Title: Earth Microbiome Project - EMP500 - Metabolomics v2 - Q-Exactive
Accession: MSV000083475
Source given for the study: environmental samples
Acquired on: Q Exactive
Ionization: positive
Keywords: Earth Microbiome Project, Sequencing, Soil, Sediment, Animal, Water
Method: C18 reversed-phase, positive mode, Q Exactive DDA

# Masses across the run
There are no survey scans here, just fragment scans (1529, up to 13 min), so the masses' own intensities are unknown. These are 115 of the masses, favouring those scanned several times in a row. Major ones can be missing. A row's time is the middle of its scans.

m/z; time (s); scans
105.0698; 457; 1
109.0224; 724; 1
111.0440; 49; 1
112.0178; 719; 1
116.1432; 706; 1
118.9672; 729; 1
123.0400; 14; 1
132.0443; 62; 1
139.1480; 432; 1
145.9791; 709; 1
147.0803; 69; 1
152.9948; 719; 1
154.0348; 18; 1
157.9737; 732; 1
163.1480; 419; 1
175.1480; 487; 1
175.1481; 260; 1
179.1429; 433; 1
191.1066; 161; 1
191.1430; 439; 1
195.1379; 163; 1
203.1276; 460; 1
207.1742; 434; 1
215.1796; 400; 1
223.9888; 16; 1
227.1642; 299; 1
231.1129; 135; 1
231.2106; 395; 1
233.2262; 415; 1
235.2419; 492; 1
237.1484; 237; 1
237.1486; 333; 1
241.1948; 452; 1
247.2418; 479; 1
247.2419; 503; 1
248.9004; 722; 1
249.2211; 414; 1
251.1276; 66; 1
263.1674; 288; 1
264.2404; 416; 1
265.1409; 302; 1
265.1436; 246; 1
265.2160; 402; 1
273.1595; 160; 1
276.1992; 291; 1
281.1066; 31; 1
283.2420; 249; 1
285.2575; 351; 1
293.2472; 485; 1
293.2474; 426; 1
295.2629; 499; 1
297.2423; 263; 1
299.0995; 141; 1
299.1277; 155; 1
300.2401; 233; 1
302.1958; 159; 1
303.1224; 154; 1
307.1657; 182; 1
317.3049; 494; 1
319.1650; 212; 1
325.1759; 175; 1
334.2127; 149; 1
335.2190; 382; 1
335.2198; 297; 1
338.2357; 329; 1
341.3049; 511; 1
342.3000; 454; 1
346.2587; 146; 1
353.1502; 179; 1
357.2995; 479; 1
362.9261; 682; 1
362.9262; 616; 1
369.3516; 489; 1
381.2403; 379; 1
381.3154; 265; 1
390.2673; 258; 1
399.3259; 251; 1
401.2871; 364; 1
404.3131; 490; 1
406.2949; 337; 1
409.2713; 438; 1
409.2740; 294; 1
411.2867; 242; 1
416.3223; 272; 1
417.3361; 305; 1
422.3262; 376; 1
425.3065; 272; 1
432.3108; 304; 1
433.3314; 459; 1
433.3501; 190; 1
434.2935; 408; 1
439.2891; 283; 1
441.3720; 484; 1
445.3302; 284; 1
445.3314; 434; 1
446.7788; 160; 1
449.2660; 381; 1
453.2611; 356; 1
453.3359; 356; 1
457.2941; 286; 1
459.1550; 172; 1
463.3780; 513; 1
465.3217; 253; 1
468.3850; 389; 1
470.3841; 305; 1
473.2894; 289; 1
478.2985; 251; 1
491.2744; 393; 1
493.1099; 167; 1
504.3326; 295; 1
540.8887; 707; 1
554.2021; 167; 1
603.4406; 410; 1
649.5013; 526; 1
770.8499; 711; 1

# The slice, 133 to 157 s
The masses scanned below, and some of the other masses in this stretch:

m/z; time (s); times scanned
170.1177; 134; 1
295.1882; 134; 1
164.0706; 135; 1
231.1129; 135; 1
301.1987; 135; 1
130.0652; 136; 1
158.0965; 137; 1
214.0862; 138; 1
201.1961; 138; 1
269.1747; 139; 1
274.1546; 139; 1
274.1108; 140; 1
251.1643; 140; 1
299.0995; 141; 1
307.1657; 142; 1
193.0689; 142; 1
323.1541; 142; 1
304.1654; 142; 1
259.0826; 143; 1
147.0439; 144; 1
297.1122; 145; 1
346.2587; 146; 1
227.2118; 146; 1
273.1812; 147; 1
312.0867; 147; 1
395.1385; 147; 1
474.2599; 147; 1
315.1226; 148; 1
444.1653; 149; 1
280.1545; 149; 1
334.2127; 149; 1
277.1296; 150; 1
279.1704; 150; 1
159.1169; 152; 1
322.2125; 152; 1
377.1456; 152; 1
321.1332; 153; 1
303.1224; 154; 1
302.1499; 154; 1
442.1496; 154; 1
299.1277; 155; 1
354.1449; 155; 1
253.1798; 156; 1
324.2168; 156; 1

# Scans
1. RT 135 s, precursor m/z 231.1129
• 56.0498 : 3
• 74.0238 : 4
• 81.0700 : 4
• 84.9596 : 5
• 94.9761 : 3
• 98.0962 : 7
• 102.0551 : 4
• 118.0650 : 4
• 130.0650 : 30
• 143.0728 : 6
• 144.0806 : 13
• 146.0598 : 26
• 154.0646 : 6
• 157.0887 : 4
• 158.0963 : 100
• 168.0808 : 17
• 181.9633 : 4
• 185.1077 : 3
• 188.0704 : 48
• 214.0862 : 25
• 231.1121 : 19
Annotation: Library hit: Tetrahydroharman-3-carboxylic acid; C13H14N2O2; [M+H]+; CC1NC(C(=O)O)Cc2c1[nH]c1ccccc21.
Peak assignments: 56.0498 C3H6N+ loss of C10H9NO2; 74.0238 C2H4NO2+ loss of C11H11N; 102.0551 C4H8NO2+ loss of C9H7N; 118.0650 C8H8N+ loss of C5H7NO2; 130.0650 C9H8N+ indolylmethyl (quinolinium); 144.0806 C10H10N+ loss of C3H5NO2; 146.0598 C9H8NO+ loss of C4H7NO; 154.0646 C11H8N+ loss of C2H7NO2; 158.0963 C11H12N+ loss of C2H3NO2; 168.0808 C12H10N+ loss of CH5NO2; 185.1077 C12H13N2+ loss of CH2O2; 188.0704 C11H10NO2+ loss of C2H5N; 214.0862 C13H12NO2+ loss of NH3; 231.1121 C13H15N2O2+ (precursor)

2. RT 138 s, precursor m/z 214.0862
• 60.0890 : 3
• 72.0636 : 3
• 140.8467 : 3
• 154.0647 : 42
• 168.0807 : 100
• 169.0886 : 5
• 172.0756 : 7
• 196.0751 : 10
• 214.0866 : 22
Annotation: Comes out with scan 1, and together they fit one molecule, C13H14N2O2, as [M+H]+ there and [M+H-NH3]+ here. So this ion is probably C13H12NO2+.
Peak assignments: 154.0647 C11H8N+ loss of C2H4O2; 168.0807 C12H10N+ loss of CH2O2; 172.0756 C11H10NO+ loss of C2H2O; 196.0751 C13H10NO+ loss of H2O; 214.0866 C13H12NO2+ (precursor)

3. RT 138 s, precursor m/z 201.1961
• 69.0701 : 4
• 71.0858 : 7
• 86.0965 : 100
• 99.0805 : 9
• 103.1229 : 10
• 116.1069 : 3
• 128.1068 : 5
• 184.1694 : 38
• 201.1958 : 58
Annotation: Level 2: C11H24N2O | [M+H]+ | CCCCCC(=O)NCCCCCN.
Peak assignments: 69.0701 C5H9+ loss of C6H16N2O; 71.0858 C5H11+ from *CCCCC; 86.0965 C5H12N+ from *CCCCCN; 99.0805 C6H11O+ from *C(=O)CCCCC; 103.1229 C5H15N2+ from *NCCCCCN; 116.1069 C6H14NO+ from *NC(=O)CCCCC; 128.1068 C7H14NO+ from *CNC(=O)CCCCC; 184.1694 C11H22NO+ loss of NH3; 201.1958 C11H25N2O+ (precursor)

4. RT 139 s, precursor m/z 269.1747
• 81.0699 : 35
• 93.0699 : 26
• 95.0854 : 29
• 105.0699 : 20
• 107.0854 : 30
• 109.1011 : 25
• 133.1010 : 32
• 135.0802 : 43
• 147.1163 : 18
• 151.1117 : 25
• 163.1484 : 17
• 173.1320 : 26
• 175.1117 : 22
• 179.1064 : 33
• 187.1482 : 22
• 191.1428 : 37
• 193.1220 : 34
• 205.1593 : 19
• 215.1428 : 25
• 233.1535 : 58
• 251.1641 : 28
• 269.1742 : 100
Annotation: Likely formula C15H24O4 ([M+H]+, ion C15H25O4+). (p = 0.88).
Candidates for C15H24O4 [M+H]+, with the chance of each: Deoxydihydro-artemisinin, CC1CCC2C(C)C(O)OC3OC4(C)CCC1C32O4 0.10; CC1CCC2C(C)COC3OC4(C)CCC1C32OO4 0.03; something else 0.87
Peak assignments: 81.0699 C6H9+ loss of C9H16O4; 93.0699 C7H9+ loss of C8H16O4; 95.0854 C7H11+ loss of C8H14O4; 105.0699 C8H9+ loss of C7H16O4; 107.0854 C8H11+ loss of C7H14O4; 109.1011 C8H13+ loss of C7H12O4; 133.1010 C10H13+ loss of C5H12O4; 135.0802 C9H11O+ loss of C6H14O3; 147.1163 C11H15+ loss of C4H10O4; 151.1117 C10H15O+ loss of C5H10O3; 163.1484 C12H19+ loss of C3H6O4; 173.1320 C13H17+; 175.1117 C12H15O+; 179.1064 C11H15O2+ loss of C4H10O2; 187.1482 C14H19+; 191.1428 C13H19O+ loss of C2H6O3; 193.1220 C12H17O2+ loss of C3H8O2; 205.1593 C14H21O+ loss of CH2O2 + H2O; 215.1428 C15H19O+ loss of 3 H2O; 233.1535 C15H21O2+ loss of 2 H2O; 251.1641 C15H23O3+ loss of H2O; 269.1742 C15H25O4+ (precursor)

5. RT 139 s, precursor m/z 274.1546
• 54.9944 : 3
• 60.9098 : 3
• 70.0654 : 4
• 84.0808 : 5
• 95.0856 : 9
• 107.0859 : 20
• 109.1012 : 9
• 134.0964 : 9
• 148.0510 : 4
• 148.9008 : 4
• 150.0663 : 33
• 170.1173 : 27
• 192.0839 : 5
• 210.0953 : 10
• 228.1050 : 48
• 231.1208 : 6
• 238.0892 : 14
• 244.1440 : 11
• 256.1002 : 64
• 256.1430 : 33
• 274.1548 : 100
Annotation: Mass differences fit H2O to 256.1430, CH2O to 244.1440. Fragments with one fitting formula: 170.1173 C9H16NO2+, 134.0964 C9H12N+, 109.1012 C8H13+, 107.0859 C8H11+, 95.0856 C7H11+, 84.0808 C5H10N+, 70.0654 C4H8N+. Formula: undetermined. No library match.

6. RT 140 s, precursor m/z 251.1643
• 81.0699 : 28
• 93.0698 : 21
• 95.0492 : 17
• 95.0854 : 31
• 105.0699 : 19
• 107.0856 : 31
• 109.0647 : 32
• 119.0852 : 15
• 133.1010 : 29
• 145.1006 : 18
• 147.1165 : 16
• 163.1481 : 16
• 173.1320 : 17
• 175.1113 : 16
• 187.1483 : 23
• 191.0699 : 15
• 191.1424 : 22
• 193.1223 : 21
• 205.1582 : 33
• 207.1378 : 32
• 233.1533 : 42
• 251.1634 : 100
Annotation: Elutes with scan 4, and the two masses fit one molecule, C15H24O4, as [M+H]+ there and [M+H-H2O]+ here. That would make the ion C15H23O3+.
Peak assignments: 81.0699 C6H9+ loss of C9H14O3; 93.0698 C7H9+ loss of C8H14O3; 95.0492 C6H7O+ loss of C9H16O2; 95.0854 C7H11+ loss of C8H12O3; 105.0699 C8H9+ loss of C7H14O3; 107.0856 C8H11+ loss of C7H12O3; 109.0647 C7H9O+ loss of C8H14O2; 119.0852 C9H11+ loss of C6H12O3; 133.1010 C10H13+ loss of C5H10O3; 145.1006 C11H13+ loss of C4H10O3; 147.1165 C11H15+ loss of C4H8O3; 163.1481 C12H19+ loss of C3H4O3; 173.1320 C13H17+ loss of C2H6O3; 175.1113 C12H15O+ loss of C3H8O2; 187.1483 C14H19+ loss of CH2O2 + H2O; 191.1424 C13H19O+ loss of C2H4O2; 193.1223 C12H17O2+ loss of C3H6O; 205.1582 C14H21O+ loss of CH2O2; 207.1378 C13H19O2+ loss of C2H4O; 233.1533 C15H21O2+ loss of H2O; 251.1634 C15H23O3+ (precursor)

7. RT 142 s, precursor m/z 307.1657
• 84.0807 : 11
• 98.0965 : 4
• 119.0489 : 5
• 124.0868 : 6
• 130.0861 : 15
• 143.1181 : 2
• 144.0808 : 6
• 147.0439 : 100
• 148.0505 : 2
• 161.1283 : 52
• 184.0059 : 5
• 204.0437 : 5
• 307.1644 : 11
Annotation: Likely formula C16H22N2O4 ([M+H]+, ion C16H23N2O4+). (p = 0.98).
Peak assignments: 84.0807 C5H10N+; 98.0965 C6H12N+; 119.0489 C8H7O+ loss of C8H16N2O3; 130.0861 C6H12NO2+ loss of C10H11NO2; 144.0808 C10H10N+ loss of C6H13NO4; 147.0439 C9H7O2+ loss of C7H16N2O2; 161.1283 C7H17N2O2+ loss of C9H6O2; 307.1644 C16H23N2O4+ (precursor)

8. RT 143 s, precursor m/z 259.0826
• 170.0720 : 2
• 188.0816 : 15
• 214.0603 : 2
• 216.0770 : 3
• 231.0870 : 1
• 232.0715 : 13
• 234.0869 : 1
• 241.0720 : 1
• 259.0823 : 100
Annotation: Likely formula C12H10N4O3 ([M+H]+, ion C12H11N4O3+). (p = 0.98). Likely class: Pteridines and derivatives.
Candidates for C12H10N4O3 [M+H]+, with the chance of each: 8-methoxy-7-methyl-1H-benzo[g]pteridine-2,4-dione, COc1cc2nc3[nH]c(=O)[nH]c(=O)c3nc2cc1C 0.10; 11-hydroxylumichrome, Cc1cc2nc3[nH]c(=O)[nH]c(=O)c3nc2cc1CO 0.07; something else 0.83
Peak assignments: 170.0720 C10H8N3+ loss of C2H3NO3; 188.0816 C10H10N3O+ loss of C2HNO2; 214.0603 C11H8N3O2+ loss of CH3NO; 216.0770 C11H10N3O2+ loss of HNCO; 231.0870 C11H11N4O2+ loss of CO; 232.0715 C11H10N3O3+ loss of HCN; 241.0720 C12H9N4O2+ loss of H2O; 259.0823 C12H11N4O3+ (precursor)

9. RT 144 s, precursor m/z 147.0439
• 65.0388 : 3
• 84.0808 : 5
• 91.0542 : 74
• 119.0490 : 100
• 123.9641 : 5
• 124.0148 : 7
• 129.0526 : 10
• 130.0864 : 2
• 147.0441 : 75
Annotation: Ion formula C9H7O2+; adduct and structure open. (p = 1.00).
Peak assignments: 91.0542 C7H7+ loss of C2O2; 119.0490 C8H7O+ loss of CO; 147.0441 C9H7O2+ (precursor)

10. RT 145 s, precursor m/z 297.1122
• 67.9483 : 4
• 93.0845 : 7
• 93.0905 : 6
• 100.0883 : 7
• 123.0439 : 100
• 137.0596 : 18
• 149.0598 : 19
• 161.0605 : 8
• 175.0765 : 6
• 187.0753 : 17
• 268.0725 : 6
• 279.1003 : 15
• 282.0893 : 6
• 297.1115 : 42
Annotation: Ion formula C18H17O4+; adduct and structure open. (p = 1.00).
Peak assignments: 123.0439 C7H7O2+ loss of C11H10O2; 137.0596 C8H9O2+ loss of C10H8O2; 149.0598 C9H9O2+ loss of C9H8O2; 161.0605 C10H9O2+ loss of C8H8O2; 187.0753 C12H11O2+ loss of C6H6O2; 297.1115 C18H17O4+ (precursor)

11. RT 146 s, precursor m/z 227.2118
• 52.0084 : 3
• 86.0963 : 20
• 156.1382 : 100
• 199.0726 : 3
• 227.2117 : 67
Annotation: Likely formula C13H26N2O ([M+H]+, ion C13H27N2O+). (p = 0.91).
Peak assignments: 86.0963 C5H12N+ loss of C8H15NO; 156.1382 C9H18NO+ loss of C4H9N; 227.2117 C13H27N2O+ (precursor)

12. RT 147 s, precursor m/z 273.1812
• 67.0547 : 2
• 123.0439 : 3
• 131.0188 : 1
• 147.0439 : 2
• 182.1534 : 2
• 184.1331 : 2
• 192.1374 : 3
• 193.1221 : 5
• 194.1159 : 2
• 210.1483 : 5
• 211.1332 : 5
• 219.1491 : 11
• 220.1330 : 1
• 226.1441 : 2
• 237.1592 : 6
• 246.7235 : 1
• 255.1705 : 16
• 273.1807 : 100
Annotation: Likely formula C13H24N2O4 ([M+H]+, ion C13H25N2O4+). (p = 0.87).
Peak assignments: 67.0547 C5H7+; 123.0439 C7H7O2+; 147.0439 C9H7O2+; 182.1534 C11H20NO+ loss of C2H5NO3; 184.1331 C10H18NO2+ loss of C3H7NO2; 192.1374 C12H18NO+; 193.1221 C12H17O2+; 210.1483 C12H20NO2+ loss of CH5NO2; 211.1332 C12H19O3+ loss of CH6N2O; 219.1491 C13H19N2O+ loss of 3 H2O; 220.1330 C13H18NO2+ loss of 2 H2O + NH3; 226.1441 C12H20NO3+ loss of CH5NO; 237.1592 C13H21N2O2+ loss of 2 H2O; 255.1705 C13H23N2O3+ loss of H2O; 273.1807 C13H25N2O4+ (precursor)

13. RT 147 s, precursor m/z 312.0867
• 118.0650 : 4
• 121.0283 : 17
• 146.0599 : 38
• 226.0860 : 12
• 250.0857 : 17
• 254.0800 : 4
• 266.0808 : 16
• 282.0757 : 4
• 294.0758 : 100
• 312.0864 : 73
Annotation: Ion formula C17H14NO5+; adduct and structure open. (p = 0.99).
Peak assignments: 121.0283 C7H5O2+ loss of C10H9NO3; 146.0599 C9H8NO+ loss of C8H6O4; 226.0860 C14H12NO2+ loss of C3H2O3; 250.0857 C16H12NO2+ loss of CH2O3; 266.0808 C16H12NO3+ loss of CH2O2; 294.0758 C17H12NO4+ loss of H2O; 312.0864 C17H14NO5+ (precursor)

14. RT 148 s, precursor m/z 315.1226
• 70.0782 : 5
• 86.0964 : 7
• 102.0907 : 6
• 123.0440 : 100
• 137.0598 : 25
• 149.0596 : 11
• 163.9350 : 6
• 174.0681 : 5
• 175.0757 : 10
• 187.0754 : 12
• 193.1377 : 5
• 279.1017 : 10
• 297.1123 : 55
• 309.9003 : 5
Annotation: Likely formula C18H18O5 ([M+H]+, ion C18H19O5+). (p = 0.74).
Peak assignments: 123.0440 C7H7O2+ loss of C11H12O3; 137.0598 C8H9O2+ loss of C10H10O3; 149.0596 C9H9O2+ loss of C9H10O3; 175.0757 C11H11O2+ loss of C7H8O3; 187.0754 C12H11O2+ loss of C6H8O3; 279.1017 C18H15O3+ loss of 2 H2O; 297.1123 C18H17O4+ loss of H2O

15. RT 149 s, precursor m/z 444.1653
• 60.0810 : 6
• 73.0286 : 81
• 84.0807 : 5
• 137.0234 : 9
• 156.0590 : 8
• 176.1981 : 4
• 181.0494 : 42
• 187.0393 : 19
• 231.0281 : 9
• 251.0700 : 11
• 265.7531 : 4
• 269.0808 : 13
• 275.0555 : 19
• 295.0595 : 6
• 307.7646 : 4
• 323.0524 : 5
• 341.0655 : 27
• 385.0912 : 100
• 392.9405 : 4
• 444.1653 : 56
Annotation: Ion formula C23H26NO8+; adduct and structure open. (p = 0.97).
Peak assignments: 60.0810 C3H10N+; 73.0286 C3H5O2+; 84.0807 C5H10N+; 137.0234 C7H5O3+; 181.0494 C9H9O4+; 187.0393 C11H7O3+; 231.0281 C12H7O5+; 251.0700 C16H11O3+ loss of C7H15NO5; 269.0808 C16H13O4+ loss of C7H13NO4; 275.0555 C14H11O6+ loss of C9H15NO2; 295.0595 C17H11O5+ loss of C6H15NO3; 341.0655 C18H13O7+ loss of C5H13NO; 385.0912 C20H17O8+ loss of C3H9N; 444.1653 C23H26NO8+ (precursor)

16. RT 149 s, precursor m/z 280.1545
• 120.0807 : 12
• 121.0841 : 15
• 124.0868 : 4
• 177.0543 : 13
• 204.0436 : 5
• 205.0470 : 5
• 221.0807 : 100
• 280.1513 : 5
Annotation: Likely formula C15H22NO4 ([M]+, ion C15H22NO4+). (p = 0.97).
Candidates for C15H22NO4 [M]+, with the chance of each: Feruloylcholine, COc1cc(C=CC(=O)OCC[N+](C)(C)C)ccc1O 0.46; something else 0.54
Peak assignments: 120.0807 C8H10N+ loss of C7H12O4; 177.0543 C10H9O3+ loss of C5H13NO; 221.0807 C12H13O4+ loss of C3H9N; 280.1513 C15H22NO4+ (precursor)

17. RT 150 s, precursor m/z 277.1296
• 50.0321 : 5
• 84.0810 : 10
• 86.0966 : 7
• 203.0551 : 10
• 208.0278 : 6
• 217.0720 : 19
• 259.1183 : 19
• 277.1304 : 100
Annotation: Best ion formula, uncertain: C12H22NO4S+. The selected precursor is its M+1 isotope peak.

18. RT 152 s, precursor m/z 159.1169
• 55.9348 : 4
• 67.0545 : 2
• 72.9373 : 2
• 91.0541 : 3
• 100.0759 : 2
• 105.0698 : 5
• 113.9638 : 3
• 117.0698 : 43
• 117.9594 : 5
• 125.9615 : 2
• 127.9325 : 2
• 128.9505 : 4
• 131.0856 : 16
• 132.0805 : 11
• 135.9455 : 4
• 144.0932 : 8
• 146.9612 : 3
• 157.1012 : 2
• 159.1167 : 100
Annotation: Ion formula C12H15+; adduct and structure open. A better scan would help confirm this. (p = 0.98).
Candidates for C12H16O [M+H-H2O]+, with the chance of each: 4,6-dimethyl-1,2,3,4-tetrahydronaphthalen-1-ol, Cc1ccc2c(c1)C(C)CCC2O 0.08; 1,6-dimethyl-3,4-dihydro-2H-naphthalen-1-ol, Cc1ccc2c(c1)CCCC2(C)O 0.08; 4,5-dimethyl-1,2,3,4-tetrahydronaphthalen-1-ol, Cc1cccc2c1C(C)CCC2O 0.05; 2,2,5-trimethyl-1,3-dihydroinden-1-ol, Cc1ccc2c(c1)CC(C)(C)C2O 0.03; something else 0.76
Peak assignments: 67.0545 C5H7+ loss of C7H8; 91.0541 C7H7+ loss of C5H8; 105.0698 C8H9+ loss of C4H6; 117.0698 C9H9+ loss of C3H6; 131.0856 C10H11+ loss of C2H4; 144.0932 C11H12+•; 159.1167 C12H15+ (precursor)

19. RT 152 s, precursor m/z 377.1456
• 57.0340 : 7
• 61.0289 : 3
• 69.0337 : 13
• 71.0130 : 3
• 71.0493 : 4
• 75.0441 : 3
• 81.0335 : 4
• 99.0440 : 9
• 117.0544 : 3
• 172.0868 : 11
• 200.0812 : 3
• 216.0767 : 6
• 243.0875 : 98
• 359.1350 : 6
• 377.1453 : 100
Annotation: Riboflavin, C17H20N4O6, [M+H]+, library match (level 2). SMILES Cc1cc2nc3c(=O)[nH]c(=O)nc-3n(CC(O)C(O)C(O)CO)c2cc1C. Belongs to Organoheterocyclic compounds > Pteridines and derivatives.
Peak assignments: 57.0340 C3H5O+; 61.0289 C2H5O2+; 69.0337 C4H5O+; 71.0130 C3H3O2+; 71.0493 C4H7O+; 75.0441 C3H7O2+; 81.0335 C5H5O+; 99.0440 C5H7O2+; 117.0544 C5H9O3+; 172.0868 C10H10N3+; 200.0812 C11H10N3O+ loss of C6H11NO5; 216.0767 C11H10N3O2+ loss of C6H11NO4; 243.0875 C12H11N4O2+ from *n1c2nc(=O)[nH]c(=O)c-2nc2cc(C)c(C)cc21; 359.1350 C17H19N4O5+ loss of H2O; 377.1453 C17H21N4O6+ (precursor)

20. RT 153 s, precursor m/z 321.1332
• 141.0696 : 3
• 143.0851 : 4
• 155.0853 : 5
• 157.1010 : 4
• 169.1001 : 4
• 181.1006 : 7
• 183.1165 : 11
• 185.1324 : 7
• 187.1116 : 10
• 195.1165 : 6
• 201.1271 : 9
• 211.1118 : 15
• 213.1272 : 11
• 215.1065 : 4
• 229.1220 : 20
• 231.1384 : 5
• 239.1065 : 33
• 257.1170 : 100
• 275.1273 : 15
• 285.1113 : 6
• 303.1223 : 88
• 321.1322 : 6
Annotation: Likely formula C17H20O6 ([M+H]+, ion C17H21O6+). (p = 0.96).
Candidates for C17H20O6 [M+H]+, with the chance of each: CC12C(=O)OC3CC4=C(O)C(=O)CCC4C4(CCC1(O)OC4)C32 0.07; CCC1OC(=O)C2=C1CC1OC(=O)C3(C)C(O)C4OC4C2(C)C13 0.04; something else 0.89
Peak assignments: 143.0851 C11H11+ loss of C6H10O6; 155.0853 C12H11+ loss of C5H10O6; 169.1001 C13H13+ loss of C4H8O6; 181.1006 C14H13+ loss of C3H8O6; 183.1165 C14H15+ loss of C3H6O6; 185.1324 C14H17+ loss of C3H4O6; 187.1116 C13H15O+ loss of C4H6O5; 195.1165 C15H15+ loss of C2H6O6; 201.1271 C14H17O+ loss of C3H4O5; 211.1118 C15H15O+ loss of C2H6O5; 213.1272 C15H17O+ loss of C2H4O5; 229.1220 C15H17O2+ loss of C2H4O4; 231.1384 C15H19O2+ loss of C2H2O4; 239.1065 C16H15O2+; 257.1170 C16H17O3+ loss of CH2O2 + H2O; 275.1273 C16H19O4+ loss of CH2O2; 285.1113 C17H17O4+ loss of 2 H2O; 303.1223 C17H19O5+ loss of H2O; 321.1322 C17H21O6+ (precursor)

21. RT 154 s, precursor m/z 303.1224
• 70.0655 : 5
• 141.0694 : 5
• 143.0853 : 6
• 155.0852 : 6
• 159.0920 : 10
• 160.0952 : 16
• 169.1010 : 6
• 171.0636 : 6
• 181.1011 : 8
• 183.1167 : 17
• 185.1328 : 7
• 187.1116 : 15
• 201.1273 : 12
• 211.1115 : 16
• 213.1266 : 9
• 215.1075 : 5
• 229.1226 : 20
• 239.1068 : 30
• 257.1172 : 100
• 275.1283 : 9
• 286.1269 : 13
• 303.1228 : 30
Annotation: Comes out with scan 20, and together they fit one molecule, C17H20O6, as [M+H]+ there and [M+H-H2O]+ here. That would make the ion C17H19O5+.
Peak assignments: 141.0694 C11H9+ loss of C6H10O5; 143.0853 C11H11+ loss of C6H8O5; 155.0852 C12H11+ loss of C5H8O5; 169.1010 C13H13+ loss of C4H6O5; 181.1011 C14H13+ loss of C3H6O5; 183.1167 C14H15+ loss of C3H4O5; 185.1328 C14H17+ loss of C3H2O5; 187.1116 C13H15O+ loss of C4H4O4; 201.1273 C14H17O+ loss of C3H2O4; 211.1115 C15H15O+ loss of C2H4O4; 213.1266 C15H17O+ loss of C2H2O4; 215.1075 C14H15O2+ loss of C3H4O3; 229.1226 C15H17O2+ loss of C2H2O3; 239.1068 C16H15O2+ loss of CH2O2 + H2O; 257.1172 C16H17O3+ loss of CH2O2; 275.1283 C16H19O4+ loss of CO; 303.1228 C17H19O5+ (precursor)

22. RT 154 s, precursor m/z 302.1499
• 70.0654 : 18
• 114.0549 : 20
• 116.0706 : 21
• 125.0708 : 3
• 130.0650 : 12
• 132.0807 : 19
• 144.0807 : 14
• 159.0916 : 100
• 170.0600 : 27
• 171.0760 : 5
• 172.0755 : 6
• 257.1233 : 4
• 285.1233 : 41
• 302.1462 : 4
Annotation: Formula C16H19N3O3, ion [M+H]+. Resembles trp-pro (NC(Cc1c[nH]c2ccccc12)C(=O)N1CCCC1C(=O)O) but not peak for peak; possibly an isomer.
Peak assignments: 132.0807 C9H10N+ loss of C7H10N2O3; 144.0807 C10H10N+ loss of C6H10N2O3; 159.0916 C10H11N2+ loss of C6H9NO3; 170.0600 C11H8NO+ loss of C5H12N2O2; 285.1233 C16H17N2O3+ loss of NH3; 302.1462 C16H20N3O3+ (precursor)

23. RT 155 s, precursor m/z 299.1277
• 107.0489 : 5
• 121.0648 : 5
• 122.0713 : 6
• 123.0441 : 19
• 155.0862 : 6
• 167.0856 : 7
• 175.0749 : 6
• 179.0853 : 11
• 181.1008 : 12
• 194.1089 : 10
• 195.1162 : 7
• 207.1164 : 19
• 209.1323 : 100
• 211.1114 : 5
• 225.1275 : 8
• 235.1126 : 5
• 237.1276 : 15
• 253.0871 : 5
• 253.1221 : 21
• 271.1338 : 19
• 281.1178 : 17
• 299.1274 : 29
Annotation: Level 3: related to the [M+H-H2O]+ ion of Gibberellin A4&A7, C=C1CC23CC1CCC2C12C=CC(O)C(C)(C(=O)O1)C2C3C(=O)O, with -CH2 (-14.0157 Da). That gives C18H19O4+. The formula is firmer than the structure.
Peak assignments: 155.0862 C12H11+ loss of C6H8O4; 167.0856 C13H11+ loss of C5H8O4; 175.0749 C11H11O2+ loss of C7H8O2; 179.0853 C14H11+ loss of C4H8O4; 181.1008 C14H13+ loss of C4H6O4; 195.1162 C15H15+ loss of C3H4O4; 207.1164 C16H15+ loss of C2H4O4; 209.1323 C16H17+ loss of C2H2O4; 211.1114 C15H15O+ loss of C3H4O3; 225.1275 C16H17O+ loss of C2H2O3; 235.1126 C17H15O+ loss of CH2O2 + H2O; 237.1276 C17H17O+ loss of CH2O3; 253.1221 C17H17O2+ loss of CH2O2; 281.1178 C18H17O3+ loss of H2O; 299.1274 C18H19O4+ (precursor)

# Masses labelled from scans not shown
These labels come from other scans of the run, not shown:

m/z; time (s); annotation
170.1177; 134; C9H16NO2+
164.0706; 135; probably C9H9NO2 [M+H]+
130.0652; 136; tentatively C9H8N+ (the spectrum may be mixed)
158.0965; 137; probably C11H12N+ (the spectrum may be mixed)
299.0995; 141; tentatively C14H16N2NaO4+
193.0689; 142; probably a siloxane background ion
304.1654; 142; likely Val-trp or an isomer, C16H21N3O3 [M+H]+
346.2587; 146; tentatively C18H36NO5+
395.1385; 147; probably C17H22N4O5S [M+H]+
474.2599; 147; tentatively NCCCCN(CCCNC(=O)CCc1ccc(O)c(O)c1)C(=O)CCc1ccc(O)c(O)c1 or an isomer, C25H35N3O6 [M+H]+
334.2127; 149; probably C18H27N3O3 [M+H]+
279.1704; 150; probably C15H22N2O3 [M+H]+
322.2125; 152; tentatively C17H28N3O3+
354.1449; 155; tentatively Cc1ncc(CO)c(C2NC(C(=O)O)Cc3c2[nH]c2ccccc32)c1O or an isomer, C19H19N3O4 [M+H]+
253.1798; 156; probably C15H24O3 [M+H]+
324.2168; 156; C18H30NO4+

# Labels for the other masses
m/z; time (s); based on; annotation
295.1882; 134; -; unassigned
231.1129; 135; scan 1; putatively Tetrahydroharman-3-carboxylic acid, C13H14N2O2 [M+H]+
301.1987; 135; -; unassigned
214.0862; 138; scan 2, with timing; probably [M+H-NH3]+ of the molecule that gives 231.1129 (putatively Tetrahydroharman-3-carboxylic acid)
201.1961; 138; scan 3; putatively CCCCCC(=O)NCCCCCN, C11H24N2O [M+H]+
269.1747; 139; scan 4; probably C15H24O4 [M+H]+
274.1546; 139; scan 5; unassigned
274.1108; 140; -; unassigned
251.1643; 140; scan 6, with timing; probably [M+H-H2O]+ of the molecule that gives 269.1747 (C15H24O4)
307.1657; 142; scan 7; probably C16H22N2O4 [M+H]+
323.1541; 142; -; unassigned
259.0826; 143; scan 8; probably C12H10N4O3 [M+H]+
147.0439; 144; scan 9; C9H7O2+
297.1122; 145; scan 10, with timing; probably [M+H-H2O]+ of the molecule that gives 315.1226 (C18H18O5)
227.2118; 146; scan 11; probably C13H26N2O [M+H]+
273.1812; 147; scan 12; probably C13H24N2O4 [M+H]+
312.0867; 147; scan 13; C17H14NO5+
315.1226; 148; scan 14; probably C18H18O5 [M+H]+
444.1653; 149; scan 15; C23H26NO8+
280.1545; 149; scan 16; probably C15H22NO4 [M]+
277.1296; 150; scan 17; perhaps an isotope peak of C12H22NO4S+
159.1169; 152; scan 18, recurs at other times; probably C12H15+ (perhaps background, or a peak's tail)
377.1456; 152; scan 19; putatively Riboflavin, C17H20N4O6 [M+H]+
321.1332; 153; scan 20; probably C17H20O6 [M+H]+
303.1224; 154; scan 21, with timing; probably [M+H-H2O]+ of the molecule that gives 321.1332 (C17H20O6)
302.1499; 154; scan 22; tentatively trp-pro or an isomer, C16H19N3O3 [M+H]+
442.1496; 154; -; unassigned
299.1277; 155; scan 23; C18H19O4+

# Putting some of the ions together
- At 135 s, 2 masses probably come from one molecule, putatively Tetrahydroharman-3-carboxylic acid (C13H14N2O2): 231.1129 [M+H]+ and 214.0862 [M+H-NH3]+.
- At 139 s, 2 masses probably come from one molecule, C15H24O4: 269.1747 [M+H]+ and 251.1643 [M+H-H2O]+.
- At 148 s, 2 masses probably come from one molecule, C18H18O5: 315.1226 [M+H]+ and 297.1122 [M+H-H2O]+.
- At 153 s, 2 masses probably come from one molecule, C17H20O6: 321.1332 [M+H]+ and 303.1224 [M+H-H2O]+.